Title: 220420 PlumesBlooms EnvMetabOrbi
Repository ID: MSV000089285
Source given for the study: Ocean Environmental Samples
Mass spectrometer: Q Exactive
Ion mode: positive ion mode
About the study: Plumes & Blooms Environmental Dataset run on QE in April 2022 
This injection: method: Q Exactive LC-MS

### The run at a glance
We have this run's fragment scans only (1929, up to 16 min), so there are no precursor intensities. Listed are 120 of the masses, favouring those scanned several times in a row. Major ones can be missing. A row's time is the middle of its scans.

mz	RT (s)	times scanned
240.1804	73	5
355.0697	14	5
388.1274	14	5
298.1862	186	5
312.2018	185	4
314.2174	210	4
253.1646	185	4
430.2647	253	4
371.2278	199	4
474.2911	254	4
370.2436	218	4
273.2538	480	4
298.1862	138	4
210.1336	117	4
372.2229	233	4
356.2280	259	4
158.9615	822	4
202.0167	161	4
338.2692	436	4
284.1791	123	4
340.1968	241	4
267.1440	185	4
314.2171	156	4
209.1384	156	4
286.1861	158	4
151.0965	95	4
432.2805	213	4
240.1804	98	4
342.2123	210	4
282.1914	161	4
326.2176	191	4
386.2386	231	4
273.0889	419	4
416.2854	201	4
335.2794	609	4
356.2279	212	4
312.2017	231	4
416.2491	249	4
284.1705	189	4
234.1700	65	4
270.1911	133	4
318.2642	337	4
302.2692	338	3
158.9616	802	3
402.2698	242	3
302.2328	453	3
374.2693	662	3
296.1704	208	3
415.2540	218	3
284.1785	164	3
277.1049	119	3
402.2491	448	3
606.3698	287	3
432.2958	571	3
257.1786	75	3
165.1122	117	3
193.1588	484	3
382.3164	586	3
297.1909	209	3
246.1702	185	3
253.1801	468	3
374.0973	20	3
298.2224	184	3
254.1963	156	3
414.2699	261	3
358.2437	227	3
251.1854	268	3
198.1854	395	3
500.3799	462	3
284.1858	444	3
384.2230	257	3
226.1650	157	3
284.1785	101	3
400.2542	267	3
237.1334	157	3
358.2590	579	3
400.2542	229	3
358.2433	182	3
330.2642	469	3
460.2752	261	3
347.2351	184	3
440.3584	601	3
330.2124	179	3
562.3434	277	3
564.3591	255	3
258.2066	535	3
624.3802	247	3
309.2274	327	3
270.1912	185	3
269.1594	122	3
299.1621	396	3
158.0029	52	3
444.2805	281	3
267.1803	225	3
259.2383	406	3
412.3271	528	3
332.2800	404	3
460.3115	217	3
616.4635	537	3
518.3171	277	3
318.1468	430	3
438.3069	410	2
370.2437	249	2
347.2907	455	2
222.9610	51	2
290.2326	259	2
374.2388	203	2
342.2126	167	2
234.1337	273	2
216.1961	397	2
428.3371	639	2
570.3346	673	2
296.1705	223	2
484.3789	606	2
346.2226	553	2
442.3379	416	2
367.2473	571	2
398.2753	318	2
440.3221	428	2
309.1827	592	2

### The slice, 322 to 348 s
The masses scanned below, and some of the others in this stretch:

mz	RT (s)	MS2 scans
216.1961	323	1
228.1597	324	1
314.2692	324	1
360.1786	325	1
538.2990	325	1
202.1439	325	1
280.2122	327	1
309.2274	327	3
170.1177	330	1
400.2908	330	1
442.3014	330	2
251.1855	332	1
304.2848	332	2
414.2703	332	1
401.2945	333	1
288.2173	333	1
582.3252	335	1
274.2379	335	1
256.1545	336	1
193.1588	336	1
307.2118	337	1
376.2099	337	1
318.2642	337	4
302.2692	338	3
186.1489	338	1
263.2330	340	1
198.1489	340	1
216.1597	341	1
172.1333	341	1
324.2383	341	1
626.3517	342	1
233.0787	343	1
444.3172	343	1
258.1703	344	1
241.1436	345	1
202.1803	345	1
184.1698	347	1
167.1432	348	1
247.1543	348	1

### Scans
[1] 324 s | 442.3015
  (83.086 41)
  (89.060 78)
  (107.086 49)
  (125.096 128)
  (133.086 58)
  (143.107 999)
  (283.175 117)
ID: Best formula C20H40O9 as [M+NH4]+; not identified further.
Peak assignments: 83.086: C6H11+ | 89.060: C4H9O2+ | 107.086: C8H11+ | 125.096: C8H13O+ | 143.107: C8H15O2+ | 283.175: C12H27O7+ (loss of C8H17NO2)

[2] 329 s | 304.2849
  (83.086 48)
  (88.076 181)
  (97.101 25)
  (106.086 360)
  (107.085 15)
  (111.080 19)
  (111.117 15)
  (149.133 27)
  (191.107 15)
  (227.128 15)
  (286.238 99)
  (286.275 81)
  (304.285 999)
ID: Best ion formula, uncertain: C17H38NO3+.
Peak assignments: 83.086: C6H11+ | 97.101: C7H13+ | 107.085: C8H11+ | 111.080: C7H11O+ | 111.117: C8H15+ | 149.133: C11H17+ | 286.275: C17H36NO2+ (loss of H2O) | 304.285: precursor

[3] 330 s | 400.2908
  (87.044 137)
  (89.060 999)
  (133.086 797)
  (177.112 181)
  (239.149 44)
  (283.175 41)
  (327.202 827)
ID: Tentatively CC(C)(C)OCCOCCOCCOCCOCCOCCOCCO (C18H38O8, [M+NH4]+).
Candidates for C18H38O8 [M+NH4]+, with the chance of each: CC(C)(C)OCCOCCOCCOCCOCCOCCOCCO 63% | CCC(C)OCCOCCOCCOCCOCCOCCOCCO 5% | none of these 32%
Peak assignments: 87.044: C4H7O2+ | 89.060: C4H9O2+ | 177.112: C8H17O4+ | 239.149: C10H23O6+ (loss of C8H19NO2) | 283.175: C12H27O7+ (loss of C6H15NO) | 327.202: C14H31O8+ (loss of C4H11N)

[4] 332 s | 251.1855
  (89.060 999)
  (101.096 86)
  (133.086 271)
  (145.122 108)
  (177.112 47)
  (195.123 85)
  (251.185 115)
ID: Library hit: Tetraethyleneglycol monobutyl ether; C12H26O5; [M+H]+; CCCCOCCOCCOCCOCCO.
Peak assignments: 89.060: C4H9O2+ (loss of C8H18O3) | 101.096: C6H13O+ (loss of C6H14O4) | 145.122: C8H17O2+ (loss of C4H10O3) | 177.112: C8H17O4+ (loss of C4H10O) | 195.123: C8H19O5+ (loss of C4H8) | 251.185: precursor

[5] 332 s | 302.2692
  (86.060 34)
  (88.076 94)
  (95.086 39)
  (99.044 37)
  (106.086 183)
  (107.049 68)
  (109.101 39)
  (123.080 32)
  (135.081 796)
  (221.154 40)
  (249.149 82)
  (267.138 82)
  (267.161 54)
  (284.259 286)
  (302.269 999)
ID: Best ion formula, uncertain: C17H36NO3+. This spectrum alone may not be enough to confirm it.
Peak assignments: 86.060: C4H8NO+ | 88.076: C4H10NO+ | 95.086: C7H11+ | 99.044: C5H7O2+ | 106.086: C4H12NO2+ (loss of C13H24O) | 107.049: C7H7O+ | 109.101: C8H13+ | 123.080: C8H11O+ | 135.081: C9H11O+ | 284.259: C17H34NO2+ (loss of H2O) | 302.269: precursor

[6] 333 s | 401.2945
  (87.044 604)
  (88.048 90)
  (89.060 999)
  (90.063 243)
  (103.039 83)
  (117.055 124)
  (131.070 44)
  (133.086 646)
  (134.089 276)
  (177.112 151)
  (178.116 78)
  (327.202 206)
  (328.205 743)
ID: Tentatively CC(C)(C)OCCOCCOCCOCCOCCOCCOCCO (C18H38O8, [M+NH4]+). Likely class: Organooxygen compounds. What was isolated is the M+1 isotope of that ion.

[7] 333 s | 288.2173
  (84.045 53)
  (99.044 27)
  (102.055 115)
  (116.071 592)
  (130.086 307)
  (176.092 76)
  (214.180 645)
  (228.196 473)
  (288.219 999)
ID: Composition C15H30NO4+; not identified further.
Peak assignments: 84.045: C4H6NO+ | 99.044: C5H7O2+ (loss of C10H23NO2) | 102.055: C4H8NO2+ (loss of C11H22O2) | 116.071: C5H10NO2+ (loss of C10H20O2) | 130.086: C6H12NO2+ (loss of C9H18O2) | 176.092: C7H14NO4+ (loss of C8H16) | 214.180: C12H24NO2+ (loss of C3H6O2) | 228.196: C13H26NO2+ (loss of C2H4O2) | 288.219: precursor

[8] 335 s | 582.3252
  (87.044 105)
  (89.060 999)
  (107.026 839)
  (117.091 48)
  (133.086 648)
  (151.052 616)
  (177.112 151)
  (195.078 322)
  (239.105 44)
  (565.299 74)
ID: Likely formula C24H49ClO12 ([M+NH4]+, ion C24H53ClNO12+). Likely class: Organooxygen compounds.
Candidates for C24H49ClO12 [M+NH4]+, with the chance of each: OCCOCCOCCOCCOCCOCCOCCOCCOCCOCCOCCOCCCl 47% | none of these 53%
Peak assignments: 87.044: C4H7O2+ | 89.060: C4H9O2+ | 107.026: C4H8ClO+ | 117.091: C6H13O2+ | 151.052: C6H12ClO2+ | 177.112: C8H17O4+ | 195.078: C8H16ClO3+ | 239.105: C10H20ClO4+ | 565.299: C24H50ClO12+ (loss of NH3)

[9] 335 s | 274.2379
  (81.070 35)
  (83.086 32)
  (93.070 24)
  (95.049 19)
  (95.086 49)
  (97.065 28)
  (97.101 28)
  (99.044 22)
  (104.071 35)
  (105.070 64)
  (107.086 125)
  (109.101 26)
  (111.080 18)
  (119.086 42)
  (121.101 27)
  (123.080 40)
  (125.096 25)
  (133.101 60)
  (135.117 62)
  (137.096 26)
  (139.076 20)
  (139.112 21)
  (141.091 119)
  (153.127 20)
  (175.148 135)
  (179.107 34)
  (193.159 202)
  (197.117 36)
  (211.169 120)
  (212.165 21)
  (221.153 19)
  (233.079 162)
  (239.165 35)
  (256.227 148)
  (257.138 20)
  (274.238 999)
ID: Best ion formula, uncertain: C15H32NO3+.
Peak assignments: 81.070: C6H9+ | 83.086: C6H11+ (loss of C9H21NO3) | 93.070: C7H9+ | 95.049: C6H7O+ | 95.086: C7H11+ | 97.065: C6H9O+ | 97.101: C7H13+ (loss of C8H19NO3) | 99.044: C5H7O2+ | 104.071: C4H10NO2+ (loss of C11H22O) | 105.070: C8H9+ | 107.086: C8H11+ | 109.101: C8H13+ | 111.080: C7H11O+ | 119.086: C9H11+ | 121.101: C9H13+ | 123.080: C8H11O+ | 125.096: C8H13O+ | 135.117: C10H15+ | 137.096: C9H13O+ | 139.076: C8H11O2+ | 139.112: C9H15O+ | 141.091: C8H13O2+ | 175.148: C13H19+ | 193.159: C13H21O+ | 211.169: C13H23O2+ | 212.165: C12H22NO2+ | 256.227: C15H30NO2+ (loss of H2O) | 274.238: precursor

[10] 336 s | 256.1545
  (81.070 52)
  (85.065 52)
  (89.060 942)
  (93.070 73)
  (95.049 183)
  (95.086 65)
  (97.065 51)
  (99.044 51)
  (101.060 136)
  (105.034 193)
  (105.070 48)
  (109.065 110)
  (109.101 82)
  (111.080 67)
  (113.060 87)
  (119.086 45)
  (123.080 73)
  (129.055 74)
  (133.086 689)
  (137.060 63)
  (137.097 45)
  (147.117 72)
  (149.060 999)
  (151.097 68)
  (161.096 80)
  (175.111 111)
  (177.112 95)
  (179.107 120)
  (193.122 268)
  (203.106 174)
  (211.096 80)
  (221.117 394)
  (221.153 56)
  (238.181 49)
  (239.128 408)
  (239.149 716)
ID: Best ion formula, uncertain: C13H22NO4+. Another ion of the same compound would help confirm this.
Peak assignments: 81.070: C6H9+ (loss of C7H13NO4) | 85.065: C5H9O+ (loss of C8H13NO3) | 89.060: C4H9O2+ (loss of C9H13NO2) | 93.070: C7H9+ (loss of C6H13NO4) | 95.049: C6H7O+ (loss of C7H15NO3) | 95.086: C7H11+ (loss of C6H11NO4) | 97.065: C6H9O+ (loss of C7H13NO3) | 99.044: C5H7O2+ (loss of C8H15NO2) | 101.060: C5H9O2+ (loss of C8H13NO2) | 105.034: C7H5O+ | 105.070: C8H9+ (loss of C5H13NO4) | 109.065: C7H9O+ (loss of C6H13NO3) | 109.101: C8H13+ (loss of C5H9NO4) | 111.080: C7H11O+ (loss of C6H11NO3) | 113.060: C6H9O2+ (loss of C7H13NO2) | 119.086: C9H11+ (loss of C4H11NO4) | 123.080: C8H11O+ (loss of C5H11NO3) | 129.055: C6H9O3+ (loss of C7H13NO) | 137.060: C8H9O2+ (loss of C5H13NO2) | 137.097: C9H13O+ (loss of C4H9NO3) | 147.117: C11H15+ (loss of C2H7NO4) | 151.097: C6H15O4+ (loss of C7H7N) | 161.096: C11H13O+ | 175.111: C12H15O+ | 177.112: C8H17O4+ (loss of C5H5N) | 179.107: C11H15O2+ (loss of C2H7NO2) | 193.122: C12H17O2+ (loss of CH5NO2) | 203.106: C13H15O2+ (loss of 2 H2O + NH3) | 211.096: C11H15O4+ (loss of C2H7N) | 221.117: C13H17O3+ (loss of H2O + NH3) | 239.128: C13H19O4+ (loss of NH3)

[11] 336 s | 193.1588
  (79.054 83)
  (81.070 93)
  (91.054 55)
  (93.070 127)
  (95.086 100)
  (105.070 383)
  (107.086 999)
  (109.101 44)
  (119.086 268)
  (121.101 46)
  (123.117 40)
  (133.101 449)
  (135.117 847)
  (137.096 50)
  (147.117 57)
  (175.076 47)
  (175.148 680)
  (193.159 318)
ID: Composition C13H21O+; not identified further.
Peak assignments: 79.054: C6H7+ (loss of C7H14O) | 81.070: C6H9+ (loss of C7H12O) | 91.054: C7H7+ (loss of C6H14O) | 93.070: C7H9+ (loss of C6H12O) | 95.086: C7H11+ (loss of C6H10O) | 105.070: C8H9+ (loss of C5H12O) | 107.086: C8H11+ (loss of C5H10O) | 109.101: C8H13+ (loss of C5H8O) | 119.086: C9H11+ (loss of C4H10O) | 121.101: C9H13+ (loss of C4H8O) | 123.117: C9H15+ (loss of C4H6O) | 135.117: C10H15+ (loss of C3H6O) | 137.096: C9H13O+ (loss of C4H8) | 147.117: C11H15+ (loss of C2H6O) | 175.148: C13H19+ (loss of H2O) | 193.159: precursor

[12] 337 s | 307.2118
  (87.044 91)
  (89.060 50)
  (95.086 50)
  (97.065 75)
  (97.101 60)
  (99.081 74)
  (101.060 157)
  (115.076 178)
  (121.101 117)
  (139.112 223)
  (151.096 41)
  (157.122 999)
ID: Likely formula C15H30O6 ([M+H]+, ion C15H31O6+).
Candidates for C15H30O6 [M+H]+, with the chance of each: O=C(O)CCCCCCCCOCCOCCOCCO (in silico) 11% | O=C(CCCCCCCCO)OCCOCCOCCO (in silico) 9% | none of these 80%
Peak assignments: 87.044: C4H7O2+ | 89.060: C4H9O2+ | 95.086: C7H11+ | 97.065: C6H9O+ | 97.101: C7H13+ | 99.081: C6H11O+ | 101.060: C5H9O2+ | 115.076: C6H11O2+ (loss of C9H20O4) | 121.101: C9H13+ | 139.112: C9H15O+ | 151.096: C6H15O4+ (loss of C9H16O2) | 157.122: C9H17O2+ (loss of C6H14O4)

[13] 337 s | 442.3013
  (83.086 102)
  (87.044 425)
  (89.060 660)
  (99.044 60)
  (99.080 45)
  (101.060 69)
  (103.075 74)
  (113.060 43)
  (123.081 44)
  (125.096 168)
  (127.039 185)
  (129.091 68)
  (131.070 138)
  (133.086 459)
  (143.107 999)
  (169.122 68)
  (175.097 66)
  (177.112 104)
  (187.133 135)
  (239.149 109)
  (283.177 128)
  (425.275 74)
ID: Best ion formula, uncertain: C20H44NO9+.
Peak assignments: 83.086: C6H11+ | 87.044: C4H7O2+ | 89.060: C4H9O2+ | 99.044: C5H7O2+ | 99.080: C6H11O+ | 101.060: C5H9O2+ | 103.075: C5H11O2+ | 113.060: C6H9O2+ | 123.081: C8H11O+ | 125.096: C8H13O+ | 127.039: C6H7O3+ | 129.091: C7H13O2+ | 131.070: C6H11O3+ | 143.107: C8H15O2+ | 169.122: C10H17O2+ | 175.097: C8H15O4+ | 177.112: C8H17O4+ | 187.133: C10H19O3+ | 239.149: C10H23O6+ | 425.275: C20H41O9+ (loss of NH3)

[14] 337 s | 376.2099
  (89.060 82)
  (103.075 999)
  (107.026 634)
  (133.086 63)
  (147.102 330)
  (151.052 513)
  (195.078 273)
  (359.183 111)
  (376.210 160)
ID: Likely formula C15H31ClO7 ([M+NH4]+, ion C15H35ClNO7+).
Candidates for C15H31ClO7 [M+NH4]+, with the chance of each: COCCOCCOCCOCCOCCOCCOCCCl 43% | none of these 57%
Peak assignments: 89.060: C4H9O2+ | 103.075: C5H11O2+ | 107.026: C4H8ClO+ | 147.102: C7H15O3+ | 151.052: C6H12ClO2+ | 195.078: C8H16ClO3+ | 359.183: C15H32ClO7+ (loss of NH3) | 376.210: precursor

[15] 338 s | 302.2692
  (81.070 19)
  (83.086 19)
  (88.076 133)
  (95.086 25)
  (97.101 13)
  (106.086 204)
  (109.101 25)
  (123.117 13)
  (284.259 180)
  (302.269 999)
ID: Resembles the [M+H]+ spectrum of Thr-C13:0 (CCCCCCCCCCCCC(=O)NC(C(=O)O)C(C)O, m/z 316.2482); the precursor differs by +H2 -O. Formula C17H35NO3, [M+H]+. Most simply a carbonyl reduced to CH2, position undetermined. The link is tentative.
Peak assignments: 81.070: C6H9+ | 88.076: C4H10NO+ | 95.086: C7H11+ | 97.101: C7H13+ | 106.086: C4H12NO2+ (loss of C13H24O) | 109.101: C8H13+ | 123.117: C9H15+ | 284.259: C17H34NO2+ (loss of H2O) | 302.269: precursor

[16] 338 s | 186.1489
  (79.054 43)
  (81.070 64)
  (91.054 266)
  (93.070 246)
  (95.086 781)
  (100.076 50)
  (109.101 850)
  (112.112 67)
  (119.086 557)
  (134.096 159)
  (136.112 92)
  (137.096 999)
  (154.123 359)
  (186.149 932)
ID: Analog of gabapentin (NCC1(CC(=O)O)CCCCC1); mass difference +14.0157, +CH2. So [M+H]+ of C10H19NO2. The scaffold is a hypothesis.
Peak assignments: 79.054: C6H7+ | 81.070: C6H9+ (loss of C4H11NO2) | 91.054: C7H7+ | 93.070: C7H9+ | 95.086: C7H11+ (loss of C3H9NO2) | 109.101: C8H13+ (loss of C2H7NO2) | 112.112: C7H14N+ (loss of C3H6O2) | 119.086: C9H11+ | 136.112: C9H14N+ | 137.096: C9H13O+ | 154.123: C9H16NO+ (loss of CH4O) | 186.149: precursor

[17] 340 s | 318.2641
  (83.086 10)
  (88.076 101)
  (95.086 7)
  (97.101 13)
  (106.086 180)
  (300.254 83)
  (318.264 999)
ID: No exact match. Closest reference: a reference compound, O=C(CCCCCCCCCO)N(CCO)CCO ([M+H]+ 276.2169), shifted by +42.0470 (+C3H6). That gives C17H35NO4 ([M+H]+). Probably C3H6 more (longer chain); the site is not known. The formula is firmer than the structure.
Peak assignments: 83.086: C6H11+ | 88.076: C4H10NO+ | 95.086: C7H11+ | 97.101: C7H13+ | 106.086: C4H12NO2+ | 300.254: C17H34NO3+ (loss of H2O) | 318.264: precursor

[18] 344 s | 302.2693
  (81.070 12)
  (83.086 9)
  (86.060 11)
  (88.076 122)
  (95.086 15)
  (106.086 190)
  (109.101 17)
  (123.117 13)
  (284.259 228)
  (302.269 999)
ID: Level 3: related to the [M+H]+ ion of Thr-C13:0, CCCCCCCCCCCCC(=O)NC(C(=O)O)C(C)O, with +H2 -O (-13.9793 Da). Ion C17H36NO3+, neutral C17H35NO3. Likely change: a carbonyl reduced to CH2. The link is tentative.
Peak assignments: 81.070: C6H9+ | 88.076: C4H10NO+ | 95.086: C7H11+ | 106.086: C4H12NO2+ (loss of C13H24O) | 109.101: C8H13+ | 123.117: C9H15+ | 284.259: C17H34NO2+ (loss of H2O) | 302.269: precursor

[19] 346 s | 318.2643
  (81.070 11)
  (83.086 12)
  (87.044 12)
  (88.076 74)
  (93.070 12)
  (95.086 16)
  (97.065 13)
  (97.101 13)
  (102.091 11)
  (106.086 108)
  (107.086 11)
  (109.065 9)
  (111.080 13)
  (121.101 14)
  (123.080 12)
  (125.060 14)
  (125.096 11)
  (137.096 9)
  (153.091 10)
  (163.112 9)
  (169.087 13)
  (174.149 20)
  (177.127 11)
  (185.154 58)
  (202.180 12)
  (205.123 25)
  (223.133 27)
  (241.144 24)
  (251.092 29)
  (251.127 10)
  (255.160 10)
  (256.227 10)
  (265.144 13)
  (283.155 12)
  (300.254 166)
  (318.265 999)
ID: Ion C17H36NO4+; neutral C17H35NO4, RDBE 1; structure open.
Peak assignments: 81.070: C6H9+ | 83.086: C6H11+ | 87.044: C4H7O2+ | 88.076: C4H10NO+ | 93.070: C7H9+ | 95.086: C7H11+ | 97.065: C6H9O+ | 97.101: C7H13+ | 102.091: C5H12NO+ | 106.086: C4H12NO2+ | 107.086: C8H11+ | 109.065: C7H9O+ | 111.080: C7H11O+ | 121.101: C9H13+ | 123.080: C8H11O+ | 125.060: C7H9O2+ | 125.096: C8H13O+ | 137.096: C9H13O+ | 153.091: C9H13O2+ | 163.112: C11H15O+ | 169.087: C9H13O3+ | 174.149: C9H20NO2+ (loss of C8H16O2) | 185.154: C11H21O2+ (loss of C6H15NO2) | 202.180: C11H24NO2+ (loss of C6H12O2) | 256.227: C15H30NO2+ (loss of C2H6O2) | 300.254: C17H34NO3+ (loss of H2O) | 318.265: precursor

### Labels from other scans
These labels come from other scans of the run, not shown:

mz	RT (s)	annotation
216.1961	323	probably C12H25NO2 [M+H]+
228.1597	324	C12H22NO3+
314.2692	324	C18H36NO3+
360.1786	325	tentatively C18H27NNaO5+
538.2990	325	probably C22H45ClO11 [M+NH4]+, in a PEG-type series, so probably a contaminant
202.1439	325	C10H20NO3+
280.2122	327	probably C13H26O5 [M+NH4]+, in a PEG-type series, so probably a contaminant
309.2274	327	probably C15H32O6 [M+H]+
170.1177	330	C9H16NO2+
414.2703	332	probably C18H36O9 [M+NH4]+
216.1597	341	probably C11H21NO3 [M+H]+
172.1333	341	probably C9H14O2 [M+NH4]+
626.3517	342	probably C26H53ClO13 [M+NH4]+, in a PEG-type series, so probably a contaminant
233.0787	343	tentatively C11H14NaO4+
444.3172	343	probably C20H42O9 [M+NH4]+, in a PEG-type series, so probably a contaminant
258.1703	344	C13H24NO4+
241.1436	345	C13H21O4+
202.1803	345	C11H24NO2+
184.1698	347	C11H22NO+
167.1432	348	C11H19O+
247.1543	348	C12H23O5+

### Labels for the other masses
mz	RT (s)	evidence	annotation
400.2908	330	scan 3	tentatively CC(C)(C)OCCOCCOCCOCCOCCOCCOCCO, C18H38O8 [M+NH4]+, usually a lab contaminant
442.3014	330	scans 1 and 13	probably C20H40O9 [M+NH4]+
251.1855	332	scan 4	putatively Tetraethyleneglycol monobutyl ether, C12H26O5 [M+H]+, usually a lab contaminant
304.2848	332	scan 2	tentatively C17H38NO3+
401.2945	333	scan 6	perhaps an isotope peak of C18H42NO8+
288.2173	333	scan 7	C15H30NO4+
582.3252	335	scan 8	probably C24H49ClO12 [M+NH4]+, in a PEG-type series, so probably a contaminant
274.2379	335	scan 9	tentatively C15H32NO3+
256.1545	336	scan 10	tentatively C13H22NO4+
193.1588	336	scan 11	C13H21O+
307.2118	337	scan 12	probably C15H30O6 [M+H]+
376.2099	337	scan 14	probably C15H31ClO7 [M+NH4]+
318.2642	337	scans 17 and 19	probably C17H35NO4 [M+H]+
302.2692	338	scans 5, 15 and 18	probably C17H35NO3 [M+H]+
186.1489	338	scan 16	probably C10H19NO2 [M+H]+
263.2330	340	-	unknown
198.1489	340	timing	probably [M+H-H2O]+ of the molecule that gives 216.1597 (C11H21NO3)
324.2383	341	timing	probably [M+NH4]+ of the molecule that gives 307.2118 (C15H30O6)

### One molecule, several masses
- At 337 s, 2 masses probably come from one molecule, C15H30O6: 307.2118 [M+H]+ and 324.2383 [M+NH4]+.
- At 341 s, 2 masses probably come from one molecule, C11H21NO3: 216.1597 [M+H]+ and 198.1489 [M+H-H2O]+.